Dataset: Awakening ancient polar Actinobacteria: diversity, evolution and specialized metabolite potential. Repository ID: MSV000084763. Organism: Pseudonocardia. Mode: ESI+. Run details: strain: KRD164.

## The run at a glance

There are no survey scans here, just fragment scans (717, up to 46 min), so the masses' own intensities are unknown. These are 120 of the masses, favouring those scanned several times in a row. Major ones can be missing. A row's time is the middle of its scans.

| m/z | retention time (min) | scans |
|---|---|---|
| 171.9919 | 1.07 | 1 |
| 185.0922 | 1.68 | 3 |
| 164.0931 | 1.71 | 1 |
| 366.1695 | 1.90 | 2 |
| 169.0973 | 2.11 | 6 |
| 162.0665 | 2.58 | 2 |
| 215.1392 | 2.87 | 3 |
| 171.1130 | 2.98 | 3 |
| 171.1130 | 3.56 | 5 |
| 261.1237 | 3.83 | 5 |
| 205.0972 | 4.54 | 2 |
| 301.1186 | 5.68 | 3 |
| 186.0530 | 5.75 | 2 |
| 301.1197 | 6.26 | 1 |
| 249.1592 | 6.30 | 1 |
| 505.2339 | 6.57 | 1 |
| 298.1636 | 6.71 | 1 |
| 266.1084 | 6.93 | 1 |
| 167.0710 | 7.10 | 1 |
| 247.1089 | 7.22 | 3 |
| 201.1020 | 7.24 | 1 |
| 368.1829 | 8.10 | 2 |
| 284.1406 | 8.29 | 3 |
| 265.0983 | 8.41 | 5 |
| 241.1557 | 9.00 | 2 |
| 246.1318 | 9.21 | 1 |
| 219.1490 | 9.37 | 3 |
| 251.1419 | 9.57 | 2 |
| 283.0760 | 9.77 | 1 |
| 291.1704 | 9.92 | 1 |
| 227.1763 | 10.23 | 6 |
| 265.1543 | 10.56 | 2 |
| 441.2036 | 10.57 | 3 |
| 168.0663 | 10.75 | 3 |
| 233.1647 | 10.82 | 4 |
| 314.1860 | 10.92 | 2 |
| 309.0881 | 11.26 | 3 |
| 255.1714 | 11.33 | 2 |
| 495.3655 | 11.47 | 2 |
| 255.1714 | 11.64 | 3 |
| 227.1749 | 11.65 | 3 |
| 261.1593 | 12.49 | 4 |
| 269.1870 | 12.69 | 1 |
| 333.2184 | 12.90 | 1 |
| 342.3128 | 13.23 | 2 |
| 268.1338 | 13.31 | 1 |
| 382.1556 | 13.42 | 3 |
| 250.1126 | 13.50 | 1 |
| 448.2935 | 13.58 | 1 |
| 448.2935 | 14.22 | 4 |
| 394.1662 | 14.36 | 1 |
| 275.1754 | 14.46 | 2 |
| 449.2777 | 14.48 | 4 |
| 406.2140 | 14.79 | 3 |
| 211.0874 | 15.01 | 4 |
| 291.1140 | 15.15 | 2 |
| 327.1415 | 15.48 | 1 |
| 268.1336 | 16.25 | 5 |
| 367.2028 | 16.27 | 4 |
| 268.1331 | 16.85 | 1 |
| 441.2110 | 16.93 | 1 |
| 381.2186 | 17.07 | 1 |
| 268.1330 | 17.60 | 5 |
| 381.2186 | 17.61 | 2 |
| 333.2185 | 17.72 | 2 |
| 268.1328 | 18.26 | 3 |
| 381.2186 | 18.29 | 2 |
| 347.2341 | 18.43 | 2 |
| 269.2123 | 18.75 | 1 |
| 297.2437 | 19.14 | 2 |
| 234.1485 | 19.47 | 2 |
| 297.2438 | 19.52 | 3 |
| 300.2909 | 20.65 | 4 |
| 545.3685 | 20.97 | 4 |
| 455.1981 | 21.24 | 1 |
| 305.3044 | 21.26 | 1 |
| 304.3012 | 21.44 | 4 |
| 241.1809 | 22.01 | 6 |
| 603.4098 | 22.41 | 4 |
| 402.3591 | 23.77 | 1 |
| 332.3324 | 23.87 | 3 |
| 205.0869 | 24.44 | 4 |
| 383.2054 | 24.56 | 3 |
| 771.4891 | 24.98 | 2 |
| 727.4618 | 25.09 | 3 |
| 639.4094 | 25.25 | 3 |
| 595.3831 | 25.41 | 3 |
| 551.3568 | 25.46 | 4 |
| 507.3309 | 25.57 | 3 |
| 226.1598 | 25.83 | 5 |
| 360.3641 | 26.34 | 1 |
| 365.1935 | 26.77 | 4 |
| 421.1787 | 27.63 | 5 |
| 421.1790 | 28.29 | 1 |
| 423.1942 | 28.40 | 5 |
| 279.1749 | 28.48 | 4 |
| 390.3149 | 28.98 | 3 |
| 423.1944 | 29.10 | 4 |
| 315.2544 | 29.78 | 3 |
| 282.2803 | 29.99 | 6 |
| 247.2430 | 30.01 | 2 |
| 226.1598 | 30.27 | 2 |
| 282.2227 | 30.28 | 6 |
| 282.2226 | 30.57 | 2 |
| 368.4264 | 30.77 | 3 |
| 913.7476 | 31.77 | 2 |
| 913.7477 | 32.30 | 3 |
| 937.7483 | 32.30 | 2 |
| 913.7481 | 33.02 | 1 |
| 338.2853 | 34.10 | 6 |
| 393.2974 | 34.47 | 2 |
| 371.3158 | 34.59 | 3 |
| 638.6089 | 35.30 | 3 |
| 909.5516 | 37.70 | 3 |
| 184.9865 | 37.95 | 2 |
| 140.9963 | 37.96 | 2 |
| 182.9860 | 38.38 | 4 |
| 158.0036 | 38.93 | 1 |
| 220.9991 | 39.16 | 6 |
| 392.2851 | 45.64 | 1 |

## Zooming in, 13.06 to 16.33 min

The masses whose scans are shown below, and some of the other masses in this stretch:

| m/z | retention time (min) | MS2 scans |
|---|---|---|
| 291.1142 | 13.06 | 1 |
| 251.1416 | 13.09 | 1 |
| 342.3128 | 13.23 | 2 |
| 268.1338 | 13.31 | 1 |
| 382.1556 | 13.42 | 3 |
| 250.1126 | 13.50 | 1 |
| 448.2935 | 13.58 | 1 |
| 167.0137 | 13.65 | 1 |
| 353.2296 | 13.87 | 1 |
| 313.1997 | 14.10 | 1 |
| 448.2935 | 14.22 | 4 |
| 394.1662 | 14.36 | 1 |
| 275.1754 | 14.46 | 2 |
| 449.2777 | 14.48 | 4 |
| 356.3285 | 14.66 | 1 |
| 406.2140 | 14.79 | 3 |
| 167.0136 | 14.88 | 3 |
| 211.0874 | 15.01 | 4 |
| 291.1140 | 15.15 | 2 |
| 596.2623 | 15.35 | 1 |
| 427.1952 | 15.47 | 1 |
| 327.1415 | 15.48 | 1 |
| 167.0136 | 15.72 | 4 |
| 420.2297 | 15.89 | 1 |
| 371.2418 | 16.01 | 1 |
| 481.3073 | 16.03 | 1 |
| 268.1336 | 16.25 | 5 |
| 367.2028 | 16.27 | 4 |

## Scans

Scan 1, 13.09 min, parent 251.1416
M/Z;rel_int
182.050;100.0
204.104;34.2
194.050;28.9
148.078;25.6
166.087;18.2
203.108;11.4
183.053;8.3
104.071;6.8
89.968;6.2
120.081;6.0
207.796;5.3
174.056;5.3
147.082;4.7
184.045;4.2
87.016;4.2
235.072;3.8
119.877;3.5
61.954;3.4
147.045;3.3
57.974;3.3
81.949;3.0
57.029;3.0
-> By mass alone: 104.071 C4H10NO2+.

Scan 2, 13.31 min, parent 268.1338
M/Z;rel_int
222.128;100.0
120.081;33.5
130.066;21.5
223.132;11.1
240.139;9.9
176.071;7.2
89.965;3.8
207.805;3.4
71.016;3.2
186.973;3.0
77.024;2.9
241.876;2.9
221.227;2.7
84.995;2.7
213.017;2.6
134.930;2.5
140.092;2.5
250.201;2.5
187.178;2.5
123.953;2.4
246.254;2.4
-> Candidate ion formulas, none certain: C17H18NO2+ 0.94. If right, neutral C17H17NO2, [M+H]+. Neutral losses: CH2O2 to 222.128. By mass alone: 130.066 C9H8N+, 120.081 C8H10N+. Often a marker: 130.066 (indole methylene), 120.081 (phenylalanine immonium); isomers are possible.

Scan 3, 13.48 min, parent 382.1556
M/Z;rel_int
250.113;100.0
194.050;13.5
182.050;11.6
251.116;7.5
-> Fragments: 250.113 C11H16N5S+, 194.050 C7H8N5S+, 182.050 C6H8N5S+. [M+H]+ of C16H23N5O4S, probably CSc1nc(NCC=C(C)C)c2ncn(C3OC(CO)C(O)C3O)c2n1.
Candidates for C16H23N5O4S [M+H]+, with the chance of each:
- 0.74 CSc1nc(NCC=C(C)C)c2ncn(C3OC(CO)C(O)C3O)c2n1
- 0.26 other

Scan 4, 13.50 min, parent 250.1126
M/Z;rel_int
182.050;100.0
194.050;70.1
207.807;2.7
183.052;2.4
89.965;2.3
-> Tentatively N-(3-methylbut-2-enyl)-2-methylsulfanyl-7H-purin-6-amine, CSc1nc(NCC=C(C)C)c2[nH]cnc2n1 (C11H15N5S, [M+H]+).
Candidates for C11H15N5S [M+H]+, with the chance of each:
- 0.59 N-(3-methylbut-2-enyl)-2-methylsulfanyl-7H-purin-6-amine, CSc1nc(NCC=C(C)C)c2[nH]cnc2n1
- 0.41 other

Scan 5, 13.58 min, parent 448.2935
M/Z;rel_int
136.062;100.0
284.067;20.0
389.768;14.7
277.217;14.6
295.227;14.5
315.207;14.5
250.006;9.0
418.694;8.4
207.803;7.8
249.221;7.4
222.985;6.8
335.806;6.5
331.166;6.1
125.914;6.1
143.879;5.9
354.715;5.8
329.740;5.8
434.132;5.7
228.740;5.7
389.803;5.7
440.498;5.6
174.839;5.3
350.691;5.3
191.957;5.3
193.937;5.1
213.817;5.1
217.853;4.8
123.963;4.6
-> Likely formula C23H37N5O4 ([M+H]+, ion C23H38N5O4+). This scan alone may not settle the call.

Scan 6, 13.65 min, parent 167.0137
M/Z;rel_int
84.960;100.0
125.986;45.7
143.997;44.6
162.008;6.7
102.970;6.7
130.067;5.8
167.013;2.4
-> Reads as inorganic or metal-containing ion.

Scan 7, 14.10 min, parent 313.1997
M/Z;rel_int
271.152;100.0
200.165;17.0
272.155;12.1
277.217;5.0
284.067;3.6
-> Neutral losses: C3H6 to 271.152.

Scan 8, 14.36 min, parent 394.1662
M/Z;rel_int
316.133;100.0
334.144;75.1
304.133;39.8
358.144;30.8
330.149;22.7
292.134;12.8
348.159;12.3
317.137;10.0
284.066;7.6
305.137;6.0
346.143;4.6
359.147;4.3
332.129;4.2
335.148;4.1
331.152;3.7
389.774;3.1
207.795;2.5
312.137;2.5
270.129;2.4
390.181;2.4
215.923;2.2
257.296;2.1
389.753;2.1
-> Fragment formulas: 334.144 C21H20NO3+, 316.133 C21H18NO2+, 304.133 C20H18NO2+. Likely formula C23H23NO5 ([M+H]+, ion C23H24NO5+).

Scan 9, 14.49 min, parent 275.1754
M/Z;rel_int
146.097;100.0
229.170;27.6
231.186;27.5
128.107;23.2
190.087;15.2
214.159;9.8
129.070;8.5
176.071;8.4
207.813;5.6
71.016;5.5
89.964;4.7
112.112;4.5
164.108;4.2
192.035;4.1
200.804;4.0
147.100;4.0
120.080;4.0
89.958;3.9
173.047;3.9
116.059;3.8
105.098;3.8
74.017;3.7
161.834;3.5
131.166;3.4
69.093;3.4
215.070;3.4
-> Candidate ion formulas, none certain: C16H23N2O2+ 0.43. Neutral losses: CO2 to 231.186, CH2O2 to 229.170. By mass alone: 146.097 C10H12N+, 129.070 C10H9+, 128.107 C7H14NO+.

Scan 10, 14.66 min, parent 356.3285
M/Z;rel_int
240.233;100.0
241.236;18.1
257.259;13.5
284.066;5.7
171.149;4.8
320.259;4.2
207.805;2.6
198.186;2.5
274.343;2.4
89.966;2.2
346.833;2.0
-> Candidate ion formulas, none certain: C20H42N3O2+ 0.21.

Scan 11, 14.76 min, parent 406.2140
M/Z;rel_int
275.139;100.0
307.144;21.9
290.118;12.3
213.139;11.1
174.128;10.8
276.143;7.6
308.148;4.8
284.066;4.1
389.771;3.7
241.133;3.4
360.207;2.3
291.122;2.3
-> Likely formula C24H27N3O3 ([M+H]+, ion C24H28N3O3+).
Candidates for C24H27N3O3 [M+H]+, with the chance of each:
- 0.16 CC(C)C(NC(=O)C1Cc2c([nH]c3ccccc23)C(Cc2ccccc2)N1)C(=O)O (in silico)
- 0.03 CC(C)C1NC(C(=O)NC(Cc2ccccc2)C(=O)O)Cc2c1[nH]c1ccccc21 (in silico)
- 0.81 other

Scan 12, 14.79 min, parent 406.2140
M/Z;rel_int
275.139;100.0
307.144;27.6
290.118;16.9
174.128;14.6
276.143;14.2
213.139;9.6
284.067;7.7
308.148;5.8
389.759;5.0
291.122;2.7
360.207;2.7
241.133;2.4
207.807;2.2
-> Likely formula C24H27N3O3 ([M+H]+, ion C24H28N3O3+).
Candidates for C24H27N3O3 [M+H]+, with the chance of each:
- 0.16 CC(C)C(NC(=O)C1Cc2c([nH]c3ccccc23)C(Cc2ccccc2)N1)C(=O)O (in silico)
- 0.03 CC(C)C1NC(C(=O)NC(Cc2ccccc2)C(=O)O)Cc2c1[nH]c1ccccc21 (in silico)
- 0.81 other

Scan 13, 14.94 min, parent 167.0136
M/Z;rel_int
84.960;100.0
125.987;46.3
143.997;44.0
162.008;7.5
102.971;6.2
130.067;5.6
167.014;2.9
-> Reads as inorganic or metal-containing ion.

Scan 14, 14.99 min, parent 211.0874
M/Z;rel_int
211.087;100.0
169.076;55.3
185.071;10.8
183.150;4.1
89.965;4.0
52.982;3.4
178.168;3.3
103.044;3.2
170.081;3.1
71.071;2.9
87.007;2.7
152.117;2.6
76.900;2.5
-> Likely formula C13H10N2O ([M+H]+, ion C13H11N2O+). This scan alone may not settle the call.
Candidates for C13H10N2O [M+H]+, with the chance of each:
- 0.31 1-acetyl beta carboline, CC(=O)c1nccc2c1[nH]c1ccccc12
- 0.03 1-(9H-pyrido[3,4-b]indol-3-yl)ethanone, CC(=O)c1cc2c(cn1)[nH]c1ccccc12
- 0.66 other

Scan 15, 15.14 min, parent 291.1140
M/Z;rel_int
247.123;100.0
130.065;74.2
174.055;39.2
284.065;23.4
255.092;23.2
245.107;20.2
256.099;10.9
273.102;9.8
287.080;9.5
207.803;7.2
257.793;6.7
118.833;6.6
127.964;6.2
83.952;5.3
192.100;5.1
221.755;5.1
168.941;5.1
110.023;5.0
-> Likely formula C18H14N2O2 ([M+H]+, ion C18H15N2O2+).

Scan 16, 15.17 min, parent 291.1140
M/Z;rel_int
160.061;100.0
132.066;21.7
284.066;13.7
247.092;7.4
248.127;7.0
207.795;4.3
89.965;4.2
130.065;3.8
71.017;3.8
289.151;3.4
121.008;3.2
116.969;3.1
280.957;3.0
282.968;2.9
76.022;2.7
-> Ion formula C18H15N2O2+; adduct and structure open. This scan alone may not settle the call. Much of the strong signal is not assigned to this ion.

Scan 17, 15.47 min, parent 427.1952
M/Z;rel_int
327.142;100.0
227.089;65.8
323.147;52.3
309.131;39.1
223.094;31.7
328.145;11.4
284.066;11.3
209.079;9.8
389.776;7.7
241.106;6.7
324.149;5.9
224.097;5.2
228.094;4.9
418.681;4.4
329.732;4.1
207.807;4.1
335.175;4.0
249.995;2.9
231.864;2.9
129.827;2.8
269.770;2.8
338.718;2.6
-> Assigned ions: 327.142 C14H24NaO7+, 323.147 C15H24NaO6+, 227.089 C9H16NaO5+. Likely formula C19H32O9 ([M+Na]+, ion C19H32NaO9+).

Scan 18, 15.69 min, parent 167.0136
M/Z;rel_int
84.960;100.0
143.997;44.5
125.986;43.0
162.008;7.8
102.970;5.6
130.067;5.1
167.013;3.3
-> Reads as inorganic or metal-containing ion.

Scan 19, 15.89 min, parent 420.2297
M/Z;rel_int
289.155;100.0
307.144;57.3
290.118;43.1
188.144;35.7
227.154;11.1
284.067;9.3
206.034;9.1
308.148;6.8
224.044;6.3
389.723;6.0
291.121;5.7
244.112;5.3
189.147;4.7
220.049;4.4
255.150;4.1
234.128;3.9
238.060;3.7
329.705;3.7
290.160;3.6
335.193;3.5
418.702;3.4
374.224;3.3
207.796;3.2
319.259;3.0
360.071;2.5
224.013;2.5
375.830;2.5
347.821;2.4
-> Fragments: 307.144 C19H19N2O2+, 290.118 C19H16NO2+, 289.155 C16H21N2O3+, 188.144 C13H18N+. Likely formula C25H29N3O3 ([M+H]+, ion C25H30N3O3+).

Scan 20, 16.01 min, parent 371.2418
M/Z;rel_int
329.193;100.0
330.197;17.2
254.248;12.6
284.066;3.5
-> Likely formula C18H36O6 ([M+Na]+, ion C18H36NaO6+).

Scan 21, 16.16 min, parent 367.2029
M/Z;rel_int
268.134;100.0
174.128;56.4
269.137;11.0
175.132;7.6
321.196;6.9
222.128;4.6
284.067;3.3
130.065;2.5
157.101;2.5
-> Likely formula C22H26N2O3 ([M+H]+, ion C22H27N2O3+).
Candidates for C22H26N2O3 [M+H]+, with the chance of each:
- 0.11 O=C(O)C(Cc1ccccc1)NC(Cc1ccccc1)C(=O)N1CCCC1 (in silico)
- 0.05 CC(C)C(N)C(=O)N1Cc2ccccc2CC1C(=O)OCc1ccccc1
- 0.84 other

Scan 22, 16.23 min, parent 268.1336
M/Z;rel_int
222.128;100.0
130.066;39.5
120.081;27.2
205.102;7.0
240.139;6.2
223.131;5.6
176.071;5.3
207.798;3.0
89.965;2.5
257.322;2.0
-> Tentative composition C17H18NO2+.

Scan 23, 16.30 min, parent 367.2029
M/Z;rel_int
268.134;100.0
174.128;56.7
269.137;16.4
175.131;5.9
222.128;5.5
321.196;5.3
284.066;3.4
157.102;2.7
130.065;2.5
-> Likely formula C22H26N2O3 ([M+H]+, ion C22H27N2O3+). Likely class: Carboxylic acids and derivatives.
Candidates for C22H26N2O3 [M+H]+, with the chance of each:
- 0.11 O=C(O)C(Cc1ccccc1)NC(Cc1ccccc1)C(=O)N1CCCC1 (in silico)
- 0.05 CC(C)C(N)C(=O)N1Cc2ccccc2CC1C(=O)OCc1ccccc1
- 0.84 other

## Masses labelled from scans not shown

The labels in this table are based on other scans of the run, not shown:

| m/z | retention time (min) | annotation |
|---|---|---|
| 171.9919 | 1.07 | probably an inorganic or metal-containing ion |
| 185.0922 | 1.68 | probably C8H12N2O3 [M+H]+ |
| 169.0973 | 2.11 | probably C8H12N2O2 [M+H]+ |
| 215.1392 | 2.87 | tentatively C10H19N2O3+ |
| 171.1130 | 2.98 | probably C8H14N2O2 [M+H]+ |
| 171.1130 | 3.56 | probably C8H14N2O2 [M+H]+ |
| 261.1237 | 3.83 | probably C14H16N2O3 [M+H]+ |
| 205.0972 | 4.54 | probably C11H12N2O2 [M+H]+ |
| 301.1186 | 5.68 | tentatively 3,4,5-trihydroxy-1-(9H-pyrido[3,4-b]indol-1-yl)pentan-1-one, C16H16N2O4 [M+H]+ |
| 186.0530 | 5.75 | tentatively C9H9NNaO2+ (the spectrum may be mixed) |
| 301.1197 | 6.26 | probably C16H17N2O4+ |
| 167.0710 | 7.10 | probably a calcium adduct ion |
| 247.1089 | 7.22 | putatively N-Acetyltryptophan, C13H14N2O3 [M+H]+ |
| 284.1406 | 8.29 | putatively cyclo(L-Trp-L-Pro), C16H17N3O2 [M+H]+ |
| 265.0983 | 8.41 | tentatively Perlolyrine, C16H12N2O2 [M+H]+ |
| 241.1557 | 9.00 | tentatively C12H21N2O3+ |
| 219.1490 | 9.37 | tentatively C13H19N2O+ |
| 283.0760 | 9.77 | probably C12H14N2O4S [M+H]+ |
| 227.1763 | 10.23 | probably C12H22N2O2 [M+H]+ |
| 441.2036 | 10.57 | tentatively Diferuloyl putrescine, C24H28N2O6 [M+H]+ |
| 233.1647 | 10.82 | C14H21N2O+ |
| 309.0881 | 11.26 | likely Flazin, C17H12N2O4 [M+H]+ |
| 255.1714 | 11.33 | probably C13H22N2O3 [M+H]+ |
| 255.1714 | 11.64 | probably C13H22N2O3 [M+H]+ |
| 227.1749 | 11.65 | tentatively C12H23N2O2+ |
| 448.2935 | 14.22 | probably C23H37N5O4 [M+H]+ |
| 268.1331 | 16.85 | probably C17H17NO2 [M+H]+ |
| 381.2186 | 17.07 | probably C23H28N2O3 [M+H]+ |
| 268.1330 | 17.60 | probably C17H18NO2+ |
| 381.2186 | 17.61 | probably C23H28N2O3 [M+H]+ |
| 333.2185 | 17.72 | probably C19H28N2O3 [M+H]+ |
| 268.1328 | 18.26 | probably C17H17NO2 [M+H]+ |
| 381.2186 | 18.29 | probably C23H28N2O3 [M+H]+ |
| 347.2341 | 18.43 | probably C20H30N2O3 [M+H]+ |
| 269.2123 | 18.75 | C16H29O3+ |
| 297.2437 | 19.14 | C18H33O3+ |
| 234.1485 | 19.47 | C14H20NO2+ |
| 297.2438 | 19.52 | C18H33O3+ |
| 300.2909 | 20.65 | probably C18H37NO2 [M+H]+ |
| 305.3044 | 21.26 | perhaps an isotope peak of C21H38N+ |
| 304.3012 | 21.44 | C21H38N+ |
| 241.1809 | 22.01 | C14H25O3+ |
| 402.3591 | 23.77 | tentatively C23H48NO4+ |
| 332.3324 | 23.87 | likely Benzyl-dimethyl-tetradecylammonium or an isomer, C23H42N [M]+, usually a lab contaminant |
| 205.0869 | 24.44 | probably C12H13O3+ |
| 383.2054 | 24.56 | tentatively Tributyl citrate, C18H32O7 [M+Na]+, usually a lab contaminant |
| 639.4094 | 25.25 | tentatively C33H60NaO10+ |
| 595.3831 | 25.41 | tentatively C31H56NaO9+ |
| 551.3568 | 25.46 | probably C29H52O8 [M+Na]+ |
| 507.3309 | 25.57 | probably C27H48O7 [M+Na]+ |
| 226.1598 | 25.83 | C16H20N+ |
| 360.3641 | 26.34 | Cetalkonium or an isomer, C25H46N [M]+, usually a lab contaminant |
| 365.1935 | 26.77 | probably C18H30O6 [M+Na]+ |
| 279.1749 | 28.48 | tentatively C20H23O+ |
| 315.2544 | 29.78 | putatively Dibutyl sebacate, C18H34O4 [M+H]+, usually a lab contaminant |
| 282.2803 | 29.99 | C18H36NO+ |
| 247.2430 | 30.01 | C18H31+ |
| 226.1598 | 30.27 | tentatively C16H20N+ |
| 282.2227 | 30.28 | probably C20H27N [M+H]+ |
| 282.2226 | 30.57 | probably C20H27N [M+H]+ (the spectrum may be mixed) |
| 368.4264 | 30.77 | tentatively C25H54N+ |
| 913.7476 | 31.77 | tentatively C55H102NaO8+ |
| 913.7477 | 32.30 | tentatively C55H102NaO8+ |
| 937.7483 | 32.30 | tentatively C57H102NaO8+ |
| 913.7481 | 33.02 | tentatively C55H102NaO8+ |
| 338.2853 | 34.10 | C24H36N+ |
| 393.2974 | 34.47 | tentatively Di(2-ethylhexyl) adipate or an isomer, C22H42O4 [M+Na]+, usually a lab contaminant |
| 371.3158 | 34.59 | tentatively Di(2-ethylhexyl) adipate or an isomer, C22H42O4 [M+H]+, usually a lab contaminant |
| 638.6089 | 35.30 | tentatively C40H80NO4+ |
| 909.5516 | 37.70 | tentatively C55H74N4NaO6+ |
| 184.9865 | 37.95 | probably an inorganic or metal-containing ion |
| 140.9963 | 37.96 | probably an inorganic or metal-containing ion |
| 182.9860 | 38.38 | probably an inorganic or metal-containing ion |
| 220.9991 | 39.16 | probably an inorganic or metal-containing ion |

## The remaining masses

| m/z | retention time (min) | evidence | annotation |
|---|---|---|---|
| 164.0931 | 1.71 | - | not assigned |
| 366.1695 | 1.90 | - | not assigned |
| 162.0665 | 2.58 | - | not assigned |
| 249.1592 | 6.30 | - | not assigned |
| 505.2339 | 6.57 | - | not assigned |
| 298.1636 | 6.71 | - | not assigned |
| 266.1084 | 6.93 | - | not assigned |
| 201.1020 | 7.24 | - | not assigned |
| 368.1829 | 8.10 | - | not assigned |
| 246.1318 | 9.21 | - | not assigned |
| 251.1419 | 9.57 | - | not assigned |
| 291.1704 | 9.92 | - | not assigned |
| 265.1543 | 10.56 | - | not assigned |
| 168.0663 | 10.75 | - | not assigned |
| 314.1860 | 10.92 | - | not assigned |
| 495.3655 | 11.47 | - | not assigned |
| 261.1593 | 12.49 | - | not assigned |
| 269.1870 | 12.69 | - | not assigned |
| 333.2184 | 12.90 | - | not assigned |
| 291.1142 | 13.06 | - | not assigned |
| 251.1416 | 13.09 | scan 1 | not assigned |
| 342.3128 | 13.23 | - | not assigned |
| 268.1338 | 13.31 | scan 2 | not assigned |
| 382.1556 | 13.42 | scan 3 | likely CSc1nc(NCC=C(C)C)c2ncn(C3OC(CO)C(O)C3O)c2n1, C16H23N5O4S [M+H]+ |
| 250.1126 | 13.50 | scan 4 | tentatively N-(3-methylbut-2-enyl)-2-methylsulfanyl-7H-purin-6-amine, C11H15N5S [M+H]+ |
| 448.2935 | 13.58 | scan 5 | probably C23H37N5O4 [M+H]+ |
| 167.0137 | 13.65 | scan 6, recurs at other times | probably an inorganic or metal-containing ion (perhaps background, or a peak's tail) |
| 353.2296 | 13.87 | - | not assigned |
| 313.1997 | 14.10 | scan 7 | not assigned |
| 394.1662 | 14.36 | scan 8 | probably C23H23NO5 [M+H]+ |
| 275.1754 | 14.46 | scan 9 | not assigned |
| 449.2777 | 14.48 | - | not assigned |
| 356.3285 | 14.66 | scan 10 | not assigned |
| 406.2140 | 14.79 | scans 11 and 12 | probably C24H27N3O3 [M+H]+ |
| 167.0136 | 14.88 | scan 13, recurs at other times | probably an inorganic or metal-containing ion (perhaps background, or a peak's tail) |
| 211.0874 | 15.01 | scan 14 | probably C13H10N2O [M+H]+ |
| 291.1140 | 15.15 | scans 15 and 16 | probably C18H14N2O2 [M+H]+ |
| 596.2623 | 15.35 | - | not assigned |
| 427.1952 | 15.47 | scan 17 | probably C19H32O9 [M+Na]+ |
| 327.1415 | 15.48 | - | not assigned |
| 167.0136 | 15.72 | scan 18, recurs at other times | probably an inorganic or metal-containing ion (perhaps background, or a peak's tail) |
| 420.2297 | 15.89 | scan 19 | probably C25H29N3O3 [M+H]+ |
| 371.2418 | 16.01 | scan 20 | probably C18H36O6 [M+Na]+ |
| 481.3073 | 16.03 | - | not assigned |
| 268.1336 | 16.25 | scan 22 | tentatively C17H18NO2+ |
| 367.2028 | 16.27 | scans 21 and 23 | probably C22H26N2O3 [M+H]+ |
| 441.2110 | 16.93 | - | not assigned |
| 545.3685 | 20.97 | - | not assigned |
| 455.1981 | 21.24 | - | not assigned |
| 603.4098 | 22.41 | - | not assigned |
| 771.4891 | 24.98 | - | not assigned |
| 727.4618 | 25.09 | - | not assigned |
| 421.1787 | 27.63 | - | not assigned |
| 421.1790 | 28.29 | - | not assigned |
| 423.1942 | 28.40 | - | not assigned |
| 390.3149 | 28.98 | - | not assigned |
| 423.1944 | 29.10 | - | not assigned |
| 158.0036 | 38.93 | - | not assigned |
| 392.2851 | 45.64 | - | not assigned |